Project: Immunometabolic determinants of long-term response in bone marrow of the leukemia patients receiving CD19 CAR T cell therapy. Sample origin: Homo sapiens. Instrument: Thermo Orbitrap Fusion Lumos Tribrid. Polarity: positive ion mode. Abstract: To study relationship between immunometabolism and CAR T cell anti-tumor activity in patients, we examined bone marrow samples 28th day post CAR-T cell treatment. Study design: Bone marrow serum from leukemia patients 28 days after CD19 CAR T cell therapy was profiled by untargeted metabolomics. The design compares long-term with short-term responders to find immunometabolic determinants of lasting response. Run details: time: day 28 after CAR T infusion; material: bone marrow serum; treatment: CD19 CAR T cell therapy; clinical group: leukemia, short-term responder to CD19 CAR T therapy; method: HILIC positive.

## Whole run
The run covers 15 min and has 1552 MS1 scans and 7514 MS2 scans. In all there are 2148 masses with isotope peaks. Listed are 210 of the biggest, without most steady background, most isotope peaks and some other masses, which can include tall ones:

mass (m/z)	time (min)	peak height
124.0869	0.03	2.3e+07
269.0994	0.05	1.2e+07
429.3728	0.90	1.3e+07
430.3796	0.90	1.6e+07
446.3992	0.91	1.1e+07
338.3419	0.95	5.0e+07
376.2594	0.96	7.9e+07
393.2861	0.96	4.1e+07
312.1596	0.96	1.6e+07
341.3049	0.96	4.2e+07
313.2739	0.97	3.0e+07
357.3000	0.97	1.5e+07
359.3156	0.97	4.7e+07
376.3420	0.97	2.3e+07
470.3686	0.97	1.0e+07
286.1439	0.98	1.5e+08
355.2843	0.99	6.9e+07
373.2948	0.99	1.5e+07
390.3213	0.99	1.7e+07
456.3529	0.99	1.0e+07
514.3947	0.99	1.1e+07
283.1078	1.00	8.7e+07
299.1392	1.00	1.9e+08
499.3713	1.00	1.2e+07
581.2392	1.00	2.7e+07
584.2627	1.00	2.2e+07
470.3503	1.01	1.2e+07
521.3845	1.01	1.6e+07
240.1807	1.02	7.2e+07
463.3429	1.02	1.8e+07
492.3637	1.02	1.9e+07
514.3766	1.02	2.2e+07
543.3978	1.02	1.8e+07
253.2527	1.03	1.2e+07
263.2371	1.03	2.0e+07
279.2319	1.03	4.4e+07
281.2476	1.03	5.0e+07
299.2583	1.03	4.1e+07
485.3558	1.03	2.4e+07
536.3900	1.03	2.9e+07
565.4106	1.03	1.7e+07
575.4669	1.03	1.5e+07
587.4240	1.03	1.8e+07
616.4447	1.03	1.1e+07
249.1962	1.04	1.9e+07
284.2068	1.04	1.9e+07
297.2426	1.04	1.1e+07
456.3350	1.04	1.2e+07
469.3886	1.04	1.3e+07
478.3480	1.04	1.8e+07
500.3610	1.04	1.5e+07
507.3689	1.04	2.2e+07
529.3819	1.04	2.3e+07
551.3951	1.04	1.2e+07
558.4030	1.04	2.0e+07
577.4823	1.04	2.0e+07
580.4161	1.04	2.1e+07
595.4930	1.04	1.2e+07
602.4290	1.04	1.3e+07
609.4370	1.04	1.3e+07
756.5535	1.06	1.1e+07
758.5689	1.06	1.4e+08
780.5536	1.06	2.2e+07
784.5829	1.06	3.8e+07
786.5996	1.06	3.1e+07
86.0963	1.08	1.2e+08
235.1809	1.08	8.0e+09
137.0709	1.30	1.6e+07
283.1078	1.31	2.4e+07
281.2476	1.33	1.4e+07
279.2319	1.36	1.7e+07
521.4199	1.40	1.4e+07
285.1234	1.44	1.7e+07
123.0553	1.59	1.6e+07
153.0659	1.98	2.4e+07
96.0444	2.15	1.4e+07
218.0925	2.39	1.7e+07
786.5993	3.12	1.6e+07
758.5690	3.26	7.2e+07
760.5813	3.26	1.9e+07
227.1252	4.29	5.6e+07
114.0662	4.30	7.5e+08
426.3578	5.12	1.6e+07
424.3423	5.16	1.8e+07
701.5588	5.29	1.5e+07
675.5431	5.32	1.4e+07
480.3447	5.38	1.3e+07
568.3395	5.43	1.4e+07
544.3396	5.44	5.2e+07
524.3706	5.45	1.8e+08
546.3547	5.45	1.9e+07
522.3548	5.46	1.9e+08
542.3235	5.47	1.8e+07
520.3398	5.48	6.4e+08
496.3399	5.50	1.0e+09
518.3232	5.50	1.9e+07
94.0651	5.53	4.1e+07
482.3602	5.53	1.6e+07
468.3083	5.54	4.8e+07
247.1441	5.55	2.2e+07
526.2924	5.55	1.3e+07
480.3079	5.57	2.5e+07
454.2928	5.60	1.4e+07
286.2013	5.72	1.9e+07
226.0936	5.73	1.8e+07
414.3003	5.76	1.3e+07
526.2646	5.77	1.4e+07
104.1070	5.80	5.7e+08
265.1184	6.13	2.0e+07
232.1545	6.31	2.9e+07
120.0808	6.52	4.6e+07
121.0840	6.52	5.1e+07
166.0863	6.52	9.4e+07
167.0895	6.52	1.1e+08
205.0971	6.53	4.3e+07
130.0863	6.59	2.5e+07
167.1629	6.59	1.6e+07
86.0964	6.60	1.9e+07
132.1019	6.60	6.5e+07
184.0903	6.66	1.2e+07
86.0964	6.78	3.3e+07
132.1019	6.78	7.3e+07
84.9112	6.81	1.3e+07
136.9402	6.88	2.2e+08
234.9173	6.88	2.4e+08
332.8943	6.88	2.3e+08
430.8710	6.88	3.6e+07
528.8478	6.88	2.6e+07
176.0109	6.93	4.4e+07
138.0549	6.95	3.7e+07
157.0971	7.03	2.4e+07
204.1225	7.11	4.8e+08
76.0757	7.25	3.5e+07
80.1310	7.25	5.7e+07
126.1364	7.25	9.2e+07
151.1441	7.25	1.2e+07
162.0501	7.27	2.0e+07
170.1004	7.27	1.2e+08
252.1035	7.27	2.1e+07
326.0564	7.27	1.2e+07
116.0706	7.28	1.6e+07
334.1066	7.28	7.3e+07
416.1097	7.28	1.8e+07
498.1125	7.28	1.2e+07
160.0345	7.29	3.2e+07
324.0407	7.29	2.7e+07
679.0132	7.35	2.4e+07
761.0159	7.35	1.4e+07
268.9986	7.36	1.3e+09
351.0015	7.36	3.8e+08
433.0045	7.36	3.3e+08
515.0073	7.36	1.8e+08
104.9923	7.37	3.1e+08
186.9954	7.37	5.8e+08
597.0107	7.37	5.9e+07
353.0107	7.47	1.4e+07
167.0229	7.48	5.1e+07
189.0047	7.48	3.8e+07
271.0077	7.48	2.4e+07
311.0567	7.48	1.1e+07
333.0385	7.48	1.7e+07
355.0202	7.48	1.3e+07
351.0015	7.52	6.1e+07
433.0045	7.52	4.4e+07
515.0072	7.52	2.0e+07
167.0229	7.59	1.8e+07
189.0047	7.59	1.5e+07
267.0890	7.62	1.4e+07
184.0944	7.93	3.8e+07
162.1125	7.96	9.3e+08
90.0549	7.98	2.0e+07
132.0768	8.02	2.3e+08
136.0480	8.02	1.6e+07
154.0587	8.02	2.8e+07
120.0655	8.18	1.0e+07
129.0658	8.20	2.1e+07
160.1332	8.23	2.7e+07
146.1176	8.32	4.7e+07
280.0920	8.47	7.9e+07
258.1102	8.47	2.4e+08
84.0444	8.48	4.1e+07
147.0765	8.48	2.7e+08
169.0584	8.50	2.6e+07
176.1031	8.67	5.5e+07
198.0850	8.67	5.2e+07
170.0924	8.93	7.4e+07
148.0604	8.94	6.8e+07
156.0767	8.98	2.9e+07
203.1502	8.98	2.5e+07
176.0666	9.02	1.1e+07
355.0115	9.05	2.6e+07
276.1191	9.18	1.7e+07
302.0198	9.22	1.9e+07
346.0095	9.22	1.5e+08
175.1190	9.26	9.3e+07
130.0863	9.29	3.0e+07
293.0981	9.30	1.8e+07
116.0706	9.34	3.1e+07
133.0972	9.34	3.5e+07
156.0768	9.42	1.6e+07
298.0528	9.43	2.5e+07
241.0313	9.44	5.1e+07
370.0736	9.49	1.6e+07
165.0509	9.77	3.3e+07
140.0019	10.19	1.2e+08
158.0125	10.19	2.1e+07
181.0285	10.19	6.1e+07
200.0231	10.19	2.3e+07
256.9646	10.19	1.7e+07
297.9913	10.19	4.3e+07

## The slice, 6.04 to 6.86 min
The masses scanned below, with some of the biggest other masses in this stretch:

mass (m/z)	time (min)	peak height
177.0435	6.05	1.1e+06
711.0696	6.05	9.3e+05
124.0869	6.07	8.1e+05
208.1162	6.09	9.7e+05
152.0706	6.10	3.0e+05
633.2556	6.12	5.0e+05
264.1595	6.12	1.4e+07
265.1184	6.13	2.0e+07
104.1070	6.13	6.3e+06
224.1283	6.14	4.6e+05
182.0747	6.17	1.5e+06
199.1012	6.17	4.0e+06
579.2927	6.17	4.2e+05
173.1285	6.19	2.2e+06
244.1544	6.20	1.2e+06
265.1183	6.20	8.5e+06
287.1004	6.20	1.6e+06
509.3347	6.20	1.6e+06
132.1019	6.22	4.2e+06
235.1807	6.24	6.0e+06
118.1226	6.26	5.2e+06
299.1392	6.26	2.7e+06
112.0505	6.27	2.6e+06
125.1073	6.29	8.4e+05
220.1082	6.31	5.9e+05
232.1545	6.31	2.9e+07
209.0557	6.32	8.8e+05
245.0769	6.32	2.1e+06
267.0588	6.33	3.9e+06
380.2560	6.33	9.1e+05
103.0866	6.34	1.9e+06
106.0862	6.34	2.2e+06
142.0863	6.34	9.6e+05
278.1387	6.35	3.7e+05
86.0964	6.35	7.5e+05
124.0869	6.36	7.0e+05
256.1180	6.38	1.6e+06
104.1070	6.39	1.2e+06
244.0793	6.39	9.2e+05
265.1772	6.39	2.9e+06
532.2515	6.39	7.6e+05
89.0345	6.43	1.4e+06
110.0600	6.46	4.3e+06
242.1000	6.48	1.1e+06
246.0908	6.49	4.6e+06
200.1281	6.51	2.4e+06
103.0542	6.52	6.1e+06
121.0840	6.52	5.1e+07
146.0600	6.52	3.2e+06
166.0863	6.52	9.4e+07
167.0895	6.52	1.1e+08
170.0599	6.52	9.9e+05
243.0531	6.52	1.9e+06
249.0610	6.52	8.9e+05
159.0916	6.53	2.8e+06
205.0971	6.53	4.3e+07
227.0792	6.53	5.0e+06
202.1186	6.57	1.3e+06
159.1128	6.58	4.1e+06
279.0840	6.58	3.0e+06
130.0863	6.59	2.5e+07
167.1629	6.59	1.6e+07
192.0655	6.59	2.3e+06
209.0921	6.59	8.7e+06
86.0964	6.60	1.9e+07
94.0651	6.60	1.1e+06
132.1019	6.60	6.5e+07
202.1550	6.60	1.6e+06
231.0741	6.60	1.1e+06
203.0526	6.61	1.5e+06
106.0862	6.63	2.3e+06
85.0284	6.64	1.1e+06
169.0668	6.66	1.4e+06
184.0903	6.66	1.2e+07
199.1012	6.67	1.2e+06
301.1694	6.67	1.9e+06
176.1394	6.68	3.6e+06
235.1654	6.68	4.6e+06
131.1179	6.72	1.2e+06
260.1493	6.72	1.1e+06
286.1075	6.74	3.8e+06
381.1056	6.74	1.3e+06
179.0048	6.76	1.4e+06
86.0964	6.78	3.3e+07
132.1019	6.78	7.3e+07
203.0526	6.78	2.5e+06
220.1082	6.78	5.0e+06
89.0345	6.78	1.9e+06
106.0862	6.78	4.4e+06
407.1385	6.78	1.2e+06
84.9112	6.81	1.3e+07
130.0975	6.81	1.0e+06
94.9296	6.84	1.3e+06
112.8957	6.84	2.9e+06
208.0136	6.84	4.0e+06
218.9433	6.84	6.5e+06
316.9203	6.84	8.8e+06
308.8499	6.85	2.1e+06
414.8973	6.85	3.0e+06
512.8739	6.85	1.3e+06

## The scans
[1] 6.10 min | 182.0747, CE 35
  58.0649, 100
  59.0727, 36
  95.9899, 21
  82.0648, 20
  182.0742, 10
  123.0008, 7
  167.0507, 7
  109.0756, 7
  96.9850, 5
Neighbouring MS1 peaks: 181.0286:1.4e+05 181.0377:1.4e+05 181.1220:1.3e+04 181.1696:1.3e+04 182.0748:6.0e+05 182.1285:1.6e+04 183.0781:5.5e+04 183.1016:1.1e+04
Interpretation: Ion formula C8H12N3S+; adduct and structure open.
Fragment ions: 58.0649 C3H8N+; 82.0648 C5H8N+; 95.9899 C4H2NS+ (loss of C4H10N2); 96.9850 C3HN2S+ (loss of C5H11N); 109.0756 C6H9N2+ (loss of C2H3NS); 123.0008 C5H3N2S+ (loss of C3H9N); 182.0742 C8H12N3S+ precursor

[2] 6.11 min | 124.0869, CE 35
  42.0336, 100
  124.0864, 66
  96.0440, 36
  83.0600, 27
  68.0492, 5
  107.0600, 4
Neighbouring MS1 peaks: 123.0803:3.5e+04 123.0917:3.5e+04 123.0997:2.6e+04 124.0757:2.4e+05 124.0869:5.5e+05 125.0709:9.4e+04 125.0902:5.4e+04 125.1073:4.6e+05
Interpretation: C6H10N3+; most likely C6H9N3 as [M+H]+. No structure assigned.
Structure candidates for C6H9N3 [M+H]+, most likely first: 2,4,6-trimethyl-1,3,5-triazine, Cc1nc(C)nc(C)n1 0.07; Cyanomethine, Cc1cc(N)nc(C)n1 0.07; 2,5-dimethylpyrimidin-4-amine, Cc1ncc(C)c(N)n1 0.03; not listed 0.83
Fragment ions: 42.0336 C2H4N+ (loss of C4H6N2); 68.0492 C4H6N+ (loss of C2H4N2); 83.0600 C4H7N2+ (loss of C2H3N); 107.0600 C6H7N2+ (loss of NH3); 124.0864 C6H10N3+ precursor

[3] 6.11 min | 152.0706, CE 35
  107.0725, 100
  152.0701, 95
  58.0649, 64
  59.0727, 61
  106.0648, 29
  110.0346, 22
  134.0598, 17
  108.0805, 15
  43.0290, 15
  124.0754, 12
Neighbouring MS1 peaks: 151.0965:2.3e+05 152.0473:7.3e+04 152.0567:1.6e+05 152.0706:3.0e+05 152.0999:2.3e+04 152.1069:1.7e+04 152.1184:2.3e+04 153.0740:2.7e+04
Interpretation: C8H10NO2+; most likely C8H9NO2 as [M+H]+. No structure assigned. Class: Pyridines and derivatives.
Fragment ions: 106.0648 C7H8N+ (loss of CH2O2); 107.0725 C7H9N+•; 108.0805 C7H10N+ (loss of CO2); 124.0754 C7H10NO+ (loss of CO); 134.0598 C8H8NO+ (loss of H2O); 152.0701 C8H10NO2+ precursor

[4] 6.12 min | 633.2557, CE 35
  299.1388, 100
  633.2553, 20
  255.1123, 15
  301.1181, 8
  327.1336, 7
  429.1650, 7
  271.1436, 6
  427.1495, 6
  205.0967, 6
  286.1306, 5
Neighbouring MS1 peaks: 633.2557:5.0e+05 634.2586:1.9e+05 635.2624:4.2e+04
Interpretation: Ion formula probably C33H37N4O9+.
Fragment ions: 205.0967 C11H13N2O2+; 255.1123 C15H15N2O2+; 271.1436 C16H19N2O2+; 299.1388 C17H19N2O3+; 301.1181 C16H17N2O4+; 327.1336 C18H19N2O4+; 427.1495 C22H23N2O7+; 429.1650 C22H25N2O7+; 633.2553 C33H37N4O9+ precursor

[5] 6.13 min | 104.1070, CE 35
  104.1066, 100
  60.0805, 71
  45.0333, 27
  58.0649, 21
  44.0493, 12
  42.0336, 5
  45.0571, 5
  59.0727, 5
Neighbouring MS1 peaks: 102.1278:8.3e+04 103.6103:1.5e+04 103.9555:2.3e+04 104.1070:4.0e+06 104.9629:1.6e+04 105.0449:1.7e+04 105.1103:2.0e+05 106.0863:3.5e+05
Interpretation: C5H14NO, seen as [M]+. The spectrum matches Choline, C[N+](C)(C)CCO (MSI level 2). Belongs to Organic nitrogen compounds > Organonitrogen compounds.
Fragment ions: 42.0336 C2H4N+; 44.0493 C2H6N+ (loss of C3H8O); 45.0333 C2H5O+ (loss of C3H9N); 58.0649 C3H8N+ dimethyliminium; 60.0805 C3H10N+ protonated trimethylamine; 104.1066 C5H14NO+ precursor

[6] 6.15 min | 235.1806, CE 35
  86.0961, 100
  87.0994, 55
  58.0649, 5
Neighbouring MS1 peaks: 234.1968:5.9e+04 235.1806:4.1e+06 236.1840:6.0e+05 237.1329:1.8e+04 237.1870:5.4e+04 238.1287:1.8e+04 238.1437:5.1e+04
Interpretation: C14H23N2O+; most likely C14H22N2O as [M+H]+. No structure assigned. Class: Benzene and substituted derivatives.
Fragment ions: 58.0649 C3H8N+; 86.0961 C5H12N+

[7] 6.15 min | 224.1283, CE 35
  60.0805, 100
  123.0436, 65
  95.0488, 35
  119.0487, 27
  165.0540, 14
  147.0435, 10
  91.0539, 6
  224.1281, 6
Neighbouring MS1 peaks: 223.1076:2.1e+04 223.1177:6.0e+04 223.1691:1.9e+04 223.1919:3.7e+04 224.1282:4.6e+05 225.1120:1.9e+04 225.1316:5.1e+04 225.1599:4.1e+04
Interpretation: Ion formula C12H18NO3+; adduct and structure open. Class: Carboxylic acids and derivatives.
Fragment ions: 60.0805 C3H10N+; 91.0539 C7H7+; 95.0488 C6H7O+; 119.0487 C8H7O+; 123.0436 C7H7O2+; 147.0435 C9H7O2+; 165.0540 C9H9O3+ (loss of C3H9N); 224.1281 C12H18NO3+ precursor

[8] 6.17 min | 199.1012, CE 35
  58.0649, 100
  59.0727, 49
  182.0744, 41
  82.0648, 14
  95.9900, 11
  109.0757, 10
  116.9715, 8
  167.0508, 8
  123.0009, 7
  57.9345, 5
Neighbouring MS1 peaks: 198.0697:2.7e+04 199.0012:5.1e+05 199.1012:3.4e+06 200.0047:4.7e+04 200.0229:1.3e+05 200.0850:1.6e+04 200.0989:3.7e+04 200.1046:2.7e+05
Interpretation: Ion formula C8H15N4S+; adduct and structure open. Another ion of the same compound would help confirm this.
Fragment ions: 58.0649 C3H8N+; 82.0648 C5H8N+; 95.9900 C4H2NS+; 109.0757 C6H9N2+ (loss of C2H6N2S); 182.0744 C8H12N3S+ (loss of NH3)

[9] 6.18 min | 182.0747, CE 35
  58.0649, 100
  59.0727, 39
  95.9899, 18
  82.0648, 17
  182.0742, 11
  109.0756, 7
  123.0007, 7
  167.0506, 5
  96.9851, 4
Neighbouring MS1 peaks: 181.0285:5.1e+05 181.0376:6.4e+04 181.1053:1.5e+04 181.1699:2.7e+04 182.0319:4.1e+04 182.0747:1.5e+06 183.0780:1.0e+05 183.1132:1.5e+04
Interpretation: Comes out with scan 8, whose fragments include this mass, so it may be a piece broken off in the ion source. Going by this scan only: Ion formula C8H12N3S+; adduct and structure open.
Fragment ions: 58.0649 C3H8N+; 82.0648 C5H8N+; 95.9899 C4H2NS+ (loss of C4H10N2); 96.9851 C3HN2S+ (loss of C5H11N); 109.0756 C6H9N2+ (loss of C2H3NS); 123.0007 C5H3N2S+ (loss of C3H9N); 182.0742 C8H12N3S+ precursor

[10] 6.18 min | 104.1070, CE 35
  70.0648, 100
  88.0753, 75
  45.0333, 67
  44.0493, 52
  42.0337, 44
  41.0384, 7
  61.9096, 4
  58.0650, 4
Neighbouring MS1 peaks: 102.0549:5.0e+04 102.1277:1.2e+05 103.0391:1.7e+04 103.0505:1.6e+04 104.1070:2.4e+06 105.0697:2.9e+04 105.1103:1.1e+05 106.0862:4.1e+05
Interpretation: Ion formula C5H14NO+; adduct and structure open. Class: Organonitrogen compounds.
Fragment ions: 41.0384 C3H5+; 42.0337 C2H4N+; 44.0493 C2H6N+ (loss of C3H8O); 45.0333 C2H5O+ (loss of C3H9N); 58.0650 C3H8N+ (loss of C2H6O); 70.0648 C4H8N+; 88.0753 C4H10NO+ (loss of CH4)

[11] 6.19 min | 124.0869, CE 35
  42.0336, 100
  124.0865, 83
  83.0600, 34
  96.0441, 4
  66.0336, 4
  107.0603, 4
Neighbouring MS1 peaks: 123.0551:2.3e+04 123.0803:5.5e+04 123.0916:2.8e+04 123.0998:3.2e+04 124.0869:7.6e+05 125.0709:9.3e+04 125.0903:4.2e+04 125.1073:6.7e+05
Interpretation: Ion formula C6H10N3+; adduct and structure open.
Fragment ions: 42.0336 C2H4N+ (loss of C4H6N2); 66.0336 C4H4N+ (loss of C2H6N2); 83.0600 C4H7N2+ (loss of C2H3N); 107.0603 C6H7N2+ (loss of NH3); 124.0865 C6H10N3+ precursor

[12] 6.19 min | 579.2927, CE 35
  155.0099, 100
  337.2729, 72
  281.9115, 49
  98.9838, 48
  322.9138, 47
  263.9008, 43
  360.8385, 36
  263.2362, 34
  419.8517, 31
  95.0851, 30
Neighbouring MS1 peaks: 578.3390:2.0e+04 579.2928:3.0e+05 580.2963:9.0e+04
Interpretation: Ion formula probably C27H48O11P+. Class: Glycerophospholipids.
Fragment ions: 95.0851 C7H11+; 98.9838 H4O4P+; 155.0099 C3H8O5P+; 263.2362 C18H31O+; 337.2729 C21H37O3+

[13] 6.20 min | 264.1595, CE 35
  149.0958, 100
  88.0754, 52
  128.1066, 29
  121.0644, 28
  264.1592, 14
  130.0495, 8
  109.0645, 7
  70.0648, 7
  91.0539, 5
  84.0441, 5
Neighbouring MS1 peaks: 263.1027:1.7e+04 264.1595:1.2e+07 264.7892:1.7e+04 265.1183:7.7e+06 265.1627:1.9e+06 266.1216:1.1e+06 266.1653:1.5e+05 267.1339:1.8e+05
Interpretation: Ion formula C15H22NO3+; adduct and structure open. Class: Organooxygen compounds.
Fragment ions: 70.0648 C4H8N+; 84.0441 C4H6NO+; 88.0754 C4H10NO+; 91.0539 C7H7+; 109.0645 C7H9O+; 121.0644 C8H9O+; 128.1066 C7H14NO+; 130.0495 C5H8NO3+; 149.0958 C10H13O+; 264.1592 C15H22NO3+ precursor

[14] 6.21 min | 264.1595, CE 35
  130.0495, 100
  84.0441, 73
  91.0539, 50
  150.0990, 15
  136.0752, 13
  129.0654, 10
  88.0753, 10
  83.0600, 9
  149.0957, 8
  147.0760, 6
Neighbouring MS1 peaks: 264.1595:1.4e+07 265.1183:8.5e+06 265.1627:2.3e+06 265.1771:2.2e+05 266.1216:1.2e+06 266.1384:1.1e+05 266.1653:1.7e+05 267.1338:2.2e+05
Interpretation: Ion formula C15H22NO3+; adduct and structure open.
Fragment ions: 84.0441 C4H6NO+; 88.0753 C4H10NO+; 91.0539 C7H7+; 130.0495 C5H8NO3+; 136.0752 C8H10NO+; 149.0957 C10H13O+

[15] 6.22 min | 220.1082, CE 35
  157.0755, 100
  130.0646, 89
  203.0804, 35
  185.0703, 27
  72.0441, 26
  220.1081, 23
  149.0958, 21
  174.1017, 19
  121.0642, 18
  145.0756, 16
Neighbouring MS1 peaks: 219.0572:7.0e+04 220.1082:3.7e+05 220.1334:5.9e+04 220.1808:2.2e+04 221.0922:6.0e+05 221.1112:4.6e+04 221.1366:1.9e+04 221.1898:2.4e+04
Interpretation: C11H14N3O2+; most likely C11H13N3O2 as [M+H]+. No structure assigned.
Fragment ions: 72.0441 C3H6NO+; 121.0642 C8H9O+ (loss of C3H5N3O); 130.0646 C9H8N+ (loss of C2H6N2O2); 145.0756 C9H9N2+ (loss of C2H5NO2); 149.0958 C10H13O+ (loss of CHN3O); 157.0755 C10H9N2+ (loss of CH5NO2); 174.1017 C10H12N3+ (loss of CH2O2); 185.0703 C11H9N2O+ (loss of H2O + NH3); 203.0804 C11H11N2O2+ (loss of NH3); 220.1081 C11H14N3O2+ precursor

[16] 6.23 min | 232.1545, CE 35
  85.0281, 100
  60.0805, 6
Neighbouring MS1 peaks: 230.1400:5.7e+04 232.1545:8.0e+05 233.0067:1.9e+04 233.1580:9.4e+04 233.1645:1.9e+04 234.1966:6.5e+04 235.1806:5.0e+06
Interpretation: Ion formula C11H22NO4+; adduct and structure open. Class: Fatty Acyls.
Fragment ions: 60.0805 C3H10N+; 85.0281 C4H5O2+

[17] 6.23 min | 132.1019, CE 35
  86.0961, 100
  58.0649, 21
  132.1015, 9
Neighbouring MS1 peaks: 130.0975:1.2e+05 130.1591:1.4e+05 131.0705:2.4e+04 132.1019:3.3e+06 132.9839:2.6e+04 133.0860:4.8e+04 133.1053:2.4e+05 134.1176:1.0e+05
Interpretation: C6H14NO2+; most likely C6H13NO2 as [M+H]+. No structure assigned. Class: Carboxylic acids and derivatives.
Structure candidates for C6H13NO2 [M+H]+, most likely first: Isoleucine, CCC(C)C(N)C(=O)O 0.36; not listed 0.64
Fragment ions: 58.0649 C3H8N+ (loss of C3H6O2); 86.0961 C5H12N+ (loss of CH2O2); 132.1015 C6H14NO2+ precursor

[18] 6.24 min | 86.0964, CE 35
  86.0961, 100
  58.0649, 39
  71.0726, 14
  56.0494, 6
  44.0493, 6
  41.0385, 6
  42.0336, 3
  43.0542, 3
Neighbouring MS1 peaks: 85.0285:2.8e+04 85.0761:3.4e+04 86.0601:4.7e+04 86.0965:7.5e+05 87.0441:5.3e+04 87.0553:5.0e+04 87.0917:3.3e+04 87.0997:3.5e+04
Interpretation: Ion formula C5H12N+; adduct and structure open.
Fragment ions: 41.0385 C3H5+ (loss of C2H7N); 42.0336 C2H4N+ (loss of C3H8); 43.0542 C3H7+ (loss of C2H5N); 44.0493 C2H6N+ (loss of C3H6); 56.0494 C3H6N+ (loss of C2H6); 58.0649 C3H8N+ (loss of C2H4); 86.0961 C5H12N+ precursor

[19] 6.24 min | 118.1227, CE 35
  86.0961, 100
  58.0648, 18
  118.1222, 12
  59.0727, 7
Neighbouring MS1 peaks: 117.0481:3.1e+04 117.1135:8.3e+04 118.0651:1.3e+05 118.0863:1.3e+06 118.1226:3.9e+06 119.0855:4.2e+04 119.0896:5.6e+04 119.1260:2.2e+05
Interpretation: Ion formula C6H16NO+; adduct and structure open.
Fragment ions: 58.0648 C3H8N+ (loss of C3H8O); 86.0961 C5H12N+ (loss of CH4O); 118.1222 C6H16NO+ precursor

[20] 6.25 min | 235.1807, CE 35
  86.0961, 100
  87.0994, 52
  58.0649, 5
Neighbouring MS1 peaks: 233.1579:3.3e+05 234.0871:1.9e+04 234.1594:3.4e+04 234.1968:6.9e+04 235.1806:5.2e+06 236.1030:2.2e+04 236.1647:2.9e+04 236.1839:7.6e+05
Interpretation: C14H23N2O+; most likely C14H22N2O as [M+H]+. No structure assigned. Class: Benzene and substituted derivatives.
Fragment ions: 58.0649 C3H8N+; 86.0961 C5H12N+

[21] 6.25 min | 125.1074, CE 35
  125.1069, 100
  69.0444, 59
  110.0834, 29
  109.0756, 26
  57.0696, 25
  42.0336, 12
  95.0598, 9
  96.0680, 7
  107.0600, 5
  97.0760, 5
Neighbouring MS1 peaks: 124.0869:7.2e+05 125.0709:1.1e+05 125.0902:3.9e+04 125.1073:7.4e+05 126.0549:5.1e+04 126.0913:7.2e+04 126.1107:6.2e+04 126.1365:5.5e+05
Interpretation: Ion formula C7H13N2+; adduct and structure open. Class: Azoles.
Fragment ions: 42.0336 C2H4N+ (loss of C5H9N); 57.0696 C4H9+ (loss of C3H4N2); 69.0444 C3H5N2+ (loss of C4H8); 95.0598 C5H7N2+ (loss of C2H6); 97.0760 C5H9N2+ (loss of C2H4); 109.0756 C6H9N2+ (loss of CH4); 125.1069 C7H13N2+ precursor

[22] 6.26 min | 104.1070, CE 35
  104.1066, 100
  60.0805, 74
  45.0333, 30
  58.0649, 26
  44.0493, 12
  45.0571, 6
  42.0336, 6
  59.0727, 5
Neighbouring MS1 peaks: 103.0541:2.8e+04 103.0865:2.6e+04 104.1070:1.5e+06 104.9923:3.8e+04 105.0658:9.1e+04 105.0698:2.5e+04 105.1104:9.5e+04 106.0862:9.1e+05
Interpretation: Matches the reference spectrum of Choline. Formula C5H14NO, ion [M]+, structure C[N+](C)(C)CCO. (Organic nitrogen compounds / Organonitrogen compounds).
Fragment ions: 42.0336 C2H4N+; 44.0493 C2H6N+ (loss of C3H8O); 45.0333 C2H5O+ (loss of C3H9N); 58.0649 C3H8N+ dimethyliminium; 60.0805 C3H10N+ protonated trimethylamine; 104.1066 C5H14NO+ precursor

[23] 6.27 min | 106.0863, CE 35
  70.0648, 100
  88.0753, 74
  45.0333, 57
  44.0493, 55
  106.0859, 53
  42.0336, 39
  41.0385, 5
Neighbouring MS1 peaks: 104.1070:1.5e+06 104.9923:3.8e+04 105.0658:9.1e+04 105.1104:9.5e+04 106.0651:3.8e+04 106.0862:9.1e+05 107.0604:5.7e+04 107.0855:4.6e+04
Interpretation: Putatively Diethanolamine (C4H11NO2, [M+H]+): OCCNCCO. Compound class: Organic nitrogen compounds / Organonitrogen compounds.
Fragment ions: 41.0385 C3H5+; 42.0336 C2H4N+; 44.0493 C2H6N+ (loss of C2H6O2); 45.0333 C2H5O+ (loss of C2H7NO); 70.0648 C4H8N+ (loss of 2 H2O); 88.0753 C4H10NO+ (loss of H2O); 106.0859 C4H12NO2+ precursor

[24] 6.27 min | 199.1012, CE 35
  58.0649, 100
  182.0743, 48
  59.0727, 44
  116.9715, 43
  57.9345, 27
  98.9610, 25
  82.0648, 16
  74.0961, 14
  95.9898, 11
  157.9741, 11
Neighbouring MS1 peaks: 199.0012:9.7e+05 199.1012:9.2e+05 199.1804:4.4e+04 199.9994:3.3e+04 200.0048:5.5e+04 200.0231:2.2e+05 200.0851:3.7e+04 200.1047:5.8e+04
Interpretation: Ion formula C8H15N4S+; adduct and structure open. Another ion of the same compound would help confirm this.
Fragment ions: 58.0649 C3H8N+; 74.0961 C4H12N+; 82.0648 C5H8N+; 95.9898 C4H2NS+; 182.0743 C8H12N3S+ (loss of NH3)

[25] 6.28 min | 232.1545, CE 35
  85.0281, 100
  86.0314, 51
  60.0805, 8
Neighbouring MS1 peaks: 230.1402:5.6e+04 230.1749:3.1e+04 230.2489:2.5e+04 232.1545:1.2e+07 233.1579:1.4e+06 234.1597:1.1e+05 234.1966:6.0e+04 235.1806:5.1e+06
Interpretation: C11H21NO4, seen as [M+H]+: CAR 4:0. Compound class: acylcarnitine.
Fragment ions: 60.0805 C3H10N+; 85.0281 C4H5O2+

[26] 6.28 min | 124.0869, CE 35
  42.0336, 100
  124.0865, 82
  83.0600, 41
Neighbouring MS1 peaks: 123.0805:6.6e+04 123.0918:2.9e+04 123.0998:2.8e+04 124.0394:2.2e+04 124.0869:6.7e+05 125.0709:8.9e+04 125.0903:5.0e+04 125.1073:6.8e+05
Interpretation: Ion formula C6H10N3+; adduct and structure open.
Fragment ions: 42.0336 C2H4N+ (loss of C4H6N2); 83.0600 C4H7N2+ (loss of C2H3N); 124.0865 C6H10N3+ precursor

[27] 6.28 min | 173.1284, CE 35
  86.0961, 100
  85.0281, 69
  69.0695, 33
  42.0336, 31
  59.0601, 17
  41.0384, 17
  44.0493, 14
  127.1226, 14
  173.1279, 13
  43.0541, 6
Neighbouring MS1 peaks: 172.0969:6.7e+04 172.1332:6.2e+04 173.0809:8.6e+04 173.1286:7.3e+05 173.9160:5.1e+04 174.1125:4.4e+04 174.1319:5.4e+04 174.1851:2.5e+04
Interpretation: C8H17N2O2+; most likely C8H16N2O2 as [M+H]+. No structure assigned. Class: Carboxylic acids and derivatives.
Structure candidates for C8H16N2O2 [M+H]+, most likely first: CC(N)=NC(CC(C)C)C(=O)O (in silico) 0.15; not listed 0.85
Fragment ions: 41.0384 C3H5+; 42.0336 C2H4N+; 43.0541 C3H7+; 44.0493 C2H6N+; 59.0601 C2H7N2+; 69.0695 C5H9+; 85.0281 C4H5O2+ (loss of C4H12N2); 86.0961 C5H12N+ (loss of C3H5NO2); 127.1226 C7H15N2+ (loss of CH2O2); 173.1279 C8H17N2O2+ precursor

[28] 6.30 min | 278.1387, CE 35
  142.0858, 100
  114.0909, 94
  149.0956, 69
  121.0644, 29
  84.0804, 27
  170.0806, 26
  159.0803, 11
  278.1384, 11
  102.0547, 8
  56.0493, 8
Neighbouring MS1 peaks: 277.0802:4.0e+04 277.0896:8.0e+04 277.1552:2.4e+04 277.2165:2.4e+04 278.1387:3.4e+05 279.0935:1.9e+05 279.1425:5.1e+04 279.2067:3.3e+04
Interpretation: Ion formula C15H20NO4+; adduct and structure open. Class: Carboxylic acids and derivatives.
Fragment ions: 56.0493 C3H6N+; 84.0804 C5H10N+; 102.0547 C4H8NO2+; 114.0909 C6H12NO+; 121.0644 C8H9O+; 142.0858 C7H12NO2+; 149.0956 C10H13O+; 159.0803 C11H11O+; 170.0806 C8H12NO3+; 278.1384 C15H20NO4+ precursor

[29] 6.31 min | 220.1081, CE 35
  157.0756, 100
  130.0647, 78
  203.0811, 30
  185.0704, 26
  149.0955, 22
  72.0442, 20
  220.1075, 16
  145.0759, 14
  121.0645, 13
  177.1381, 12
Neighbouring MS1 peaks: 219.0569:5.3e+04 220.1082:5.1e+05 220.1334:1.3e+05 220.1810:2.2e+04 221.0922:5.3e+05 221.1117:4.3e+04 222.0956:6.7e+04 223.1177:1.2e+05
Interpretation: C11H14N3O2+; most likely C11H13N3O2 as [M+H]+. No structure assigned.
Fragment ions: 72.0442 C3H6NO+; 121.0645 C8H9O+ (loss of C3H5N3O); 130.0647 C9H8N+ (loss of C2H6N2O2); 145.0759 C9H9N2+ (loss of C2H5NO2); 149.0955 C10H13O+ (loss of CHN3O); 157.0756 C10H9N2+ (loss of CH5NO2); 185.0704 C11H9N2O+ (loss of H2O + NH3); 203.0811 C11H11N2O2+ (loss of NH3); 220.1075 C11H14N3O2+ precursor

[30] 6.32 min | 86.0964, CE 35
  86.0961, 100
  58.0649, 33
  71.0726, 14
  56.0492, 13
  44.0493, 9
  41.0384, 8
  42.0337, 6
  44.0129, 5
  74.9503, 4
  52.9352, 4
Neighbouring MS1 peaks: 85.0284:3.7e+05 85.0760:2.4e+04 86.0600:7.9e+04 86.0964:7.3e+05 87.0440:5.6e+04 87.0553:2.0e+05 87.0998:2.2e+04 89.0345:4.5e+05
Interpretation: Ion formula C5H12N+; adduct and structure open.
Fragment ions: 41.0384 C3H5+ (loss of C2H7N); 42.0337 C2H4N+ (loss of C3H8); 44.0493 C2H6N+ (loss of C3H6); 56.0492 C3H6N+ (loss of C2H6); 58.0649 C3H8N+ (loss of C2H4); 86.0961 C5H12N+ precursor

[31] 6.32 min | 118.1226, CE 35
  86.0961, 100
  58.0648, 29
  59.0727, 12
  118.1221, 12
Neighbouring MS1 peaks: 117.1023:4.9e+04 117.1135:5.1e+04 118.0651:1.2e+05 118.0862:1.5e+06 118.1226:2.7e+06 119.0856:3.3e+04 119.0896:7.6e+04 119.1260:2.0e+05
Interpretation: Ion formula C6H16NO+; adduct and structure open.
Fragment ions: 58.0648 C3H8N+ (loss of C3H8O); 86.0961 C5H12N+ (loss of CH4O); 118.1221 C6H16NO+ precursor

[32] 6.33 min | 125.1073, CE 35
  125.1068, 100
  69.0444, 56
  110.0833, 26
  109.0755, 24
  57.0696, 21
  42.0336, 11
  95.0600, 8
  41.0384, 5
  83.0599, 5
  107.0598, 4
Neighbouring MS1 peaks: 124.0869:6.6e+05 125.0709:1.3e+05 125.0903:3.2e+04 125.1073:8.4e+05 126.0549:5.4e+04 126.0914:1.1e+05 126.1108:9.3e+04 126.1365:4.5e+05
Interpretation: Ion formula C7H13N2+; adduct and structure open. Class: Azoles.
Fragment ions: 41.0384 C3H5+ (loss of C4H8N2); 42.0336 C2H4N+ (loss of C5H9N); 57.0696 C4H9+ (loss of C3H4N2); 69.0444 C3H5N2+ (loss of C4H8); 83.0599 C4H7N2+ (loss of C3H6); 95.0600 C5H7N2+ (loss of C2H6); 109.0755 C6H9N2+ (loss of CH4); 125.1068 C7H13N2+ precursor

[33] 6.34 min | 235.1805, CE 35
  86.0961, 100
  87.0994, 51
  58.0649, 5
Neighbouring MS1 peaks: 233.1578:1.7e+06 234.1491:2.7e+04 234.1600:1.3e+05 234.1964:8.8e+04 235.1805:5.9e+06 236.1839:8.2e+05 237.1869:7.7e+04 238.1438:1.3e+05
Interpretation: C14H23N2O+; most likely C14H22N2O as [M+H]+. No structure assigned. Class: Benzene and substituted derivatives.
Fragment ions: 58.0649 C3H8N+; 86.0961 C5H12N+

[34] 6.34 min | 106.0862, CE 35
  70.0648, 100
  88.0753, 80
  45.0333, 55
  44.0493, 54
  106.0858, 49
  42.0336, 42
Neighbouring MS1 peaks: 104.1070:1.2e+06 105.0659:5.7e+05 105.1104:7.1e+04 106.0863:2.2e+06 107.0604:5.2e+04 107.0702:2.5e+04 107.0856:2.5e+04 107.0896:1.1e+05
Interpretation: [M+H]+, C4H11NO2, OCCNCCO, Diethanolamine [level 2]. Class: Organic nitrogen compounds / Organonitrogen compounds.
Fragment ions: 42.0336 C2H4N+; 44.0493 C2H6N+ (loss of C2H6O2); 45.0333 C2H5O+ (loss of C2H7NO); 70.0648 C4H8N+ (loss of 2 H2O); 88.0753 C4H10NO+ (loss of H2O); 106.0858 C4H12NO2+ precursor

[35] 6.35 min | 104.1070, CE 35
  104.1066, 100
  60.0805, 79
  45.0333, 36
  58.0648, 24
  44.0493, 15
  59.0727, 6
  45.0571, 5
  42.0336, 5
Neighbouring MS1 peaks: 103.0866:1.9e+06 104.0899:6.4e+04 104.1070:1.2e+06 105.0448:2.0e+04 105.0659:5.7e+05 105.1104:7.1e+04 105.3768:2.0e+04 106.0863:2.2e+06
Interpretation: Putatively Choline (C5H14NO, [M]+): C[N+](C)(C)CCO. Belongs to Organonitrogen compounds.
Fragment ions: 42.0336 C2H4N+; 44.0493 C2H6N+ (loss of C3H8O); 45.0333 C2H5O+ (loss of C3H9N); 58.0648 C3H8N+ dimethyliminium; 60.0805 C3H10N+ protonated trimethylamine; 104.1066 C5H14NO+ precursor

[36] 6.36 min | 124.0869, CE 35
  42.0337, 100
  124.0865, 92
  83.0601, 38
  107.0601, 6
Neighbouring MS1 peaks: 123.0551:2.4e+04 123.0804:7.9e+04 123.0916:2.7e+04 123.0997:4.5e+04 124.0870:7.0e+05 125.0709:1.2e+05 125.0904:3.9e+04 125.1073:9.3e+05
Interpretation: Ion formula C6H10N3+; adduct and structure open.
Fragment ions: 42.0337 C2H4N+ (loss of C4H6N2); 83.0601 C4H7N2+ (loss of C2H3N); 107.0601 C6H7N2+ (loss of NH3); 124.0865 C6H10N3+ precursor

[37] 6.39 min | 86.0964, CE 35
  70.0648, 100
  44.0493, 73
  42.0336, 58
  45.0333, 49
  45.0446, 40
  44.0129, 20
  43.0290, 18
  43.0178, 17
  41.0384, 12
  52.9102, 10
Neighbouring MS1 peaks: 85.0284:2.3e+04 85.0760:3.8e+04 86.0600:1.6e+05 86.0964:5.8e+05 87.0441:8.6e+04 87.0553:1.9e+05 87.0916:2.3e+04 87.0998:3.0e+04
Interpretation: Ion formula C5H12N+; adduct and structure open. May be an in-source fragment.
Fragment ions: 41.0384 C3H5+ (loss of C2H7N); 42.0336 C2H4N+ (loss of C3H8); 44.0493 C2H6N+ (loss of C3H6); 70.0648 C4H8N+ (loss of CH4)

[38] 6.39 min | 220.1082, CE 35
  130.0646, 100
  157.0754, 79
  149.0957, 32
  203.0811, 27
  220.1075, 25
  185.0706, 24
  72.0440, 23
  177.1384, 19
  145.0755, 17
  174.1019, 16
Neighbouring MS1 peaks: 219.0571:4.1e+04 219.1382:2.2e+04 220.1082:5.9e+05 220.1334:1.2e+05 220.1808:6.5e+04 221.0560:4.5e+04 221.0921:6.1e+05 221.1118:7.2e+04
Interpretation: C11H14N3O2+; most likely C11H13N3O2 as [M+H]+. No structure assigned.
Fragment ions: 72.0440 C3H6NO+; 130.0646 C9H8N+ (loss of C2H6N2O2); 145.0755 C9H9N2+ (loss of C2H5NO2); 149.0957 C10H13O+ (loss of CHN3O); 157.0754 C10H9N2+ (loss of CH5NO2); 174.1019 C10H12N3+ (loss of CH2O2); 185.0706 C11H9N2O+ (loss of H2O + NH3); 203.0811 C11H11N2O2+ (loss of NH3); 220.1075 C11H14N3O2+ precursor

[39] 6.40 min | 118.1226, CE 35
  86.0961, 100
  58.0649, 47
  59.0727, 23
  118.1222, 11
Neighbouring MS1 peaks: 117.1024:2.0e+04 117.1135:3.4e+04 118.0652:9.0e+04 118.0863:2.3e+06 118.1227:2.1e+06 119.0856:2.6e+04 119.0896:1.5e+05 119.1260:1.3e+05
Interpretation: Ion formula C6H16NO+; adduct and structure open.
Structure candidates for C6H15NO [M+H]+, most likely first: N,N-diethylethanamine oxide, CC[N+]([O-])(CC)CC 0.11; not listed 0.89
Fragment ions: 58.0649 C3H8N+ (loss of C3H8O); 86.0961 C5H12N+ (loss of CH4O); 118.1222 C6H16NO+ precursor

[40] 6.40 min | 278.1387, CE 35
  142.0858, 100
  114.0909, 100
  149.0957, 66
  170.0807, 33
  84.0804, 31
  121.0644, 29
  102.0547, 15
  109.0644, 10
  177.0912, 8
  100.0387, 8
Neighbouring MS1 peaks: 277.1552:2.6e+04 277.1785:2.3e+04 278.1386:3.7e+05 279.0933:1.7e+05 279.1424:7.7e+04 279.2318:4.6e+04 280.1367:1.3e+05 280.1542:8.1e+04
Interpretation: C15H20NO4+; most likely C15H19NO4 as [M+H]+. No structure assigned. Class: Carboxylic acids and derivatives.
Fragment ions: 84.0804 C5H10N+; 100.0387 C4H6NO2+; 102.0547 C4H8NO2+; 109.0644 C7H9O+; 114.0909 C6H12NO+; 121.0644 C8H9O+; 142.0858 C7H12NO2+; 149.0957 C10H13O+; 170.0807 C8H12NO3+; 177.0912 C11H13O2+

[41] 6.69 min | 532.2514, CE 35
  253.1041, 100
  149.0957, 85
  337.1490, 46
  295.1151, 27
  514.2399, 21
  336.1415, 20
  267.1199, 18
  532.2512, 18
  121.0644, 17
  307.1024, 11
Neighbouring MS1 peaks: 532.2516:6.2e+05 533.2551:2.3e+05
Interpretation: Precursor loses H2O to 514.2399. Ranked ion formulas (unconfirmed): C26H39NNaO9+, score 0.79. Top candidate: [M+Na]+ of C26H39NO9. Assuming C26H39NNaO9+: fragments: 514.2399 C26H37NNaO8+, 337.1490 C14H25O9+, 336.1415 C15H23NNaO6+, 295.1151 C13H20NaO6+, 267.1199 C12H20NaO5+, 253.1041 C11H18NaO5+, 149.0957 C10H13O+, 121.0644 C8H9O+.

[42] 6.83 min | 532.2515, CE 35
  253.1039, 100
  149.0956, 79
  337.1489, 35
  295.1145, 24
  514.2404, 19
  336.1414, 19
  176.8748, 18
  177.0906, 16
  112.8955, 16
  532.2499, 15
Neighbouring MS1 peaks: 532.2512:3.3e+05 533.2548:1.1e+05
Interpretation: Precursor loses H2O to 514.2404. Ranked ion formulas (unconfirmed): C26H39NNaO9+, score 0.70. Top candidate: [M+Na]+ of C26H39NO9. Assuming C26H39NNaO9+: assigned ions: 514.2404 C26H37NNaO8+, 337.1489 C14H25O9+, 336.1414 C15H23NNaO6+, 295.1145 C13H20NaO6+, 253.1039 C11H18NaO5+, 177.0906 C11H13O2+, 149.0956 C10H13O+.

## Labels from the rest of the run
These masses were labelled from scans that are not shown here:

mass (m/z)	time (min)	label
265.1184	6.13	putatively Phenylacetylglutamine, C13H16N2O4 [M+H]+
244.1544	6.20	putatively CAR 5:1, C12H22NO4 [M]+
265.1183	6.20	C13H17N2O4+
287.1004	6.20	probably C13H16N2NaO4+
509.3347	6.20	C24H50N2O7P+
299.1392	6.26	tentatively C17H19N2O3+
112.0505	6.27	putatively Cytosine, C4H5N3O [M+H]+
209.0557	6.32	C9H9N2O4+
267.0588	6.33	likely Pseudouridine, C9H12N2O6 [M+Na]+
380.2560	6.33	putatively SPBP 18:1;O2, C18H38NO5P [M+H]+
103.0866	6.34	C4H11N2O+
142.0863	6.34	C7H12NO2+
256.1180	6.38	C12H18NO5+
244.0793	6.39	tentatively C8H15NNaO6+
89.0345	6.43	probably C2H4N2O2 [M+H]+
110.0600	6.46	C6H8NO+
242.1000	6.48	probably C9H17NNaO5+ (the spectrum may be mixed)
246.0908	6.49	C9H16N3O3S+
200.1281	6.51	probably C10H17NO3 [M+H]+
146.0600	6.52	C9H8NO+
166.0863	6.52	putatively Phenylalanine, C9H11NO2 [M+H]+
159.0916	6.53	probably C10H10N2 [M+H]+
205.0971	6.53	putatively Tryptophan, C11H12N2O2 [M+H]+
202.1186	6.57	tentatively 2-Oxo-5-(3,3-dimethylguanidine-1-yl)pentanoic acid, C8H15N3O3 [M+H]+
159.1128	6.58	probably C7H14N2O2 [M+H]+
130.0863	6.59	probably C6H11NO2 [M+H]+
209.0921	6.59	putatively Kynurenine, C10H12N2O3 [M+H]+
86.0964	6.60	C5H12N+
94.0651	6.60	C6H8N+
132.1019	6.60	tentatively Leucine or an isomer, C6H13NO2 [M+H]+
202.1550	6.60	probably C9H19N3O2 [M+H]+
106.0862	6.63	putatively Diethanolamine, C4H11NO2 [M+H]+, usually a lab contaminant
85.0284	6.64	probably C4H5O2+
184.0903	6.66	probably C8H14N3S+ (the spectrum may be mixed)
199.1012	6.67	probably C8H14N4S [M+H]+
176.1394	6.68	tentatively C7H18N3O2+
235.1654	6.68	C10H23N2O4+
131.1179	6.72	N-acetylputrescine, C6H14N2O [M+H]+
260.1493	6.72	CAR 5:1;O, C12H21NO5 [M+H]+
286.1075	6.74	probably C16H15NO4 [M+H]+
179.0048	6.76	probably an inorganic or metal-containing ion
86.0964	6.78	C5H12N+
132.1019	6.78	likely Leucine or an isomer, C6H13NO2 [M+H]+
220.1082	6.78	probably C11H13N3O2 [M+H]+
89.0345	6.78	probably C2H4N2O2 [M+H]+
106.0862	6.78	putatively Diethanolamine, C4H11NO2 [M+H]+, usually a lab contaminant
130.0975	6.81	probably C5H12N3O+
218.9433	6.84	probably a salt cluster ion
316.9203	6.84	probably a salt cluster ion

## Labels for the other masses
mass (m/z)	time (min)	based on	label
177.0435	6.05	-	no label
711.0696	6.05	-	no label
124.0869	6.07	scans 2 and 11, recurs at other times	probably C6H9N3 [M+H]+ (perhaps background, or a peak's tail)
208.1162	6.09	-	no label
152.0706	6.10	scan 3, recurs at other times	probably C8H9NO2 [M+H]+ (perhaps background, or a peak's tail)
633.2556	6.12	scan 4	tentatively C33H37N4O9+
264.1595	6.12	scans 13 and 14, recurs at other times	C15H22NO3+ (perhaps background, or a peak's tail)
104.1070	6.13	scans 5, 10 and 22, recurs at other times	putatively Choline, C5H14NO [M]+ (perhaps background, or a peak's tail)
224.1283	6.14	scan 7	C12H18NO3+
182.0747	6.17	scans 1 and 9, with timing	C8H12N3S+, probably an in-source fragment of the molecule that gives 199.1012 (C8H15N4S+)
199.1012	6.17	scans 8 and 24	probably C8H15N4S+
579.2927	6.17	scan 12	tentatively C27H48O11P+
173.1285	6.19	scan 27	probably C8H16N2O2 [M+H]+
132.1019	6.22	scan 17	probably C6H13NO2 [M+H]+
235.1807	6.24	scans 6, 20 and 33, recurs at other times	probably C14H22N2O [M+H]+ (perhaps background, or a peak's tail)
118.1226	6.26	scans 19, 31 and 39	C6H16NO+
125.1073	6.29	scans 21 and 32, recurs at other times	C7H13N2+ (perhaps background, or a peak's tail)
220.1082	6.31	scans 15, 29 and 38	probably C11H13N3O2 [M+H]+
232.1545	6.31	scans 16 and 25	putatively CAR 4:0, C11H21NO4 [M+H]+
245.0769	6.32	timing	probably [M+H]+ of the molecule that gives 267.0588 (likely Pseudouridine)
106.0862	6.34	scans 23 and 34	putatively Diethanolamine, C4H11NO2 [M+H]+, usually a lab contaminant
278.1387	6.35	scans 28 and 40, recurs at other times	probably C15H19NO4 [M+H]+ (perhaps background, or a peak's tail)
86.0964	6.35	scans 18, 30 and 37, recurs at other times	C5H12N+ (perhaps background, or a peak's tail)
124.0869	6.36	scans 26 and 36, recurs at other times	C6H10N3+ (perhaps background, or a peak's tail)
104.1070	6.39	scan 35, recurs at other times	putatively Choline, C5H14NO [M]+ (perhaps background, or a peak's tail)
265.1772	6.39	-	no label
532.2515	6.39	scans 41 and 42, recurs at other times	no label (perhaps background, or a peak's tail)
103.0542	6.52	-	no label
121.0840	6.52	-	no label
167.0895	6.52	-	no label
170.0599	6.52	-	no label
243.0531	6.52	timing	probably [M+K]+ of the molecule that gives 205.0971 (putatively Tryptophan)
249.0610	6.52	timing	probably [M+2Na-H]+ of the molecule that gives 205.0971 (putatively Tryptophan)
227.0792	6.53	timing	probably [M+Na]+ of the molecule that gives 205.0971 (putatively Tryptophan)
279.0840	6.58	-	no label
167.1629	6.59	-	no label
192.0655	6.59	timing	probably [M+H-NH3]+ of the molecule that gives 209.0921 (putatively Kynurenine)
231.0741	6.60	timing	probably [M+Na]+ of the molecule that gives 209.0921 (putatively Kynurenine)
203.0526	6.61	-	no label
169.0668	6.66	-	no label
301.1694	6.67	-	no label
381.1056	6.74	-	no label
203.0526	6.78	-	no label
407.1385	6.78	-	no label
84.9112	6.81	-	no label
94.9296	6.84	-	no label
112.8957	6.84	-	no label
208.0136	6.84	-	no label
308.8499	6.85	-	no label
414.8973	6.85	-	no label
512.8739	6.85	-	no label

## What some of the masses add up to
- At 6.33 min, 2 masses probably come from one molecule, likely Pseudouridine (C9H12N2O6): 267.0588 [M+Na]+ and 245.0769 [M+H]+.
- At 6.53 min, 4 masses probably come from one molecule, putatively Tryptophan (C11H12N2O2): 205.0971 [M+H]+, 227.0792 [M+Na]+, 243.0531 [M+K]+ and 249.0610 [M+2Na-H]+.
- At 6.59 min, 3 masses probably come from one molecule, putatively Kynurenine (C10H12N2O3): 209.0921 [M+H]+, 231.0741 [M+Na]+ and 192.0655 [M+H-NH3]+.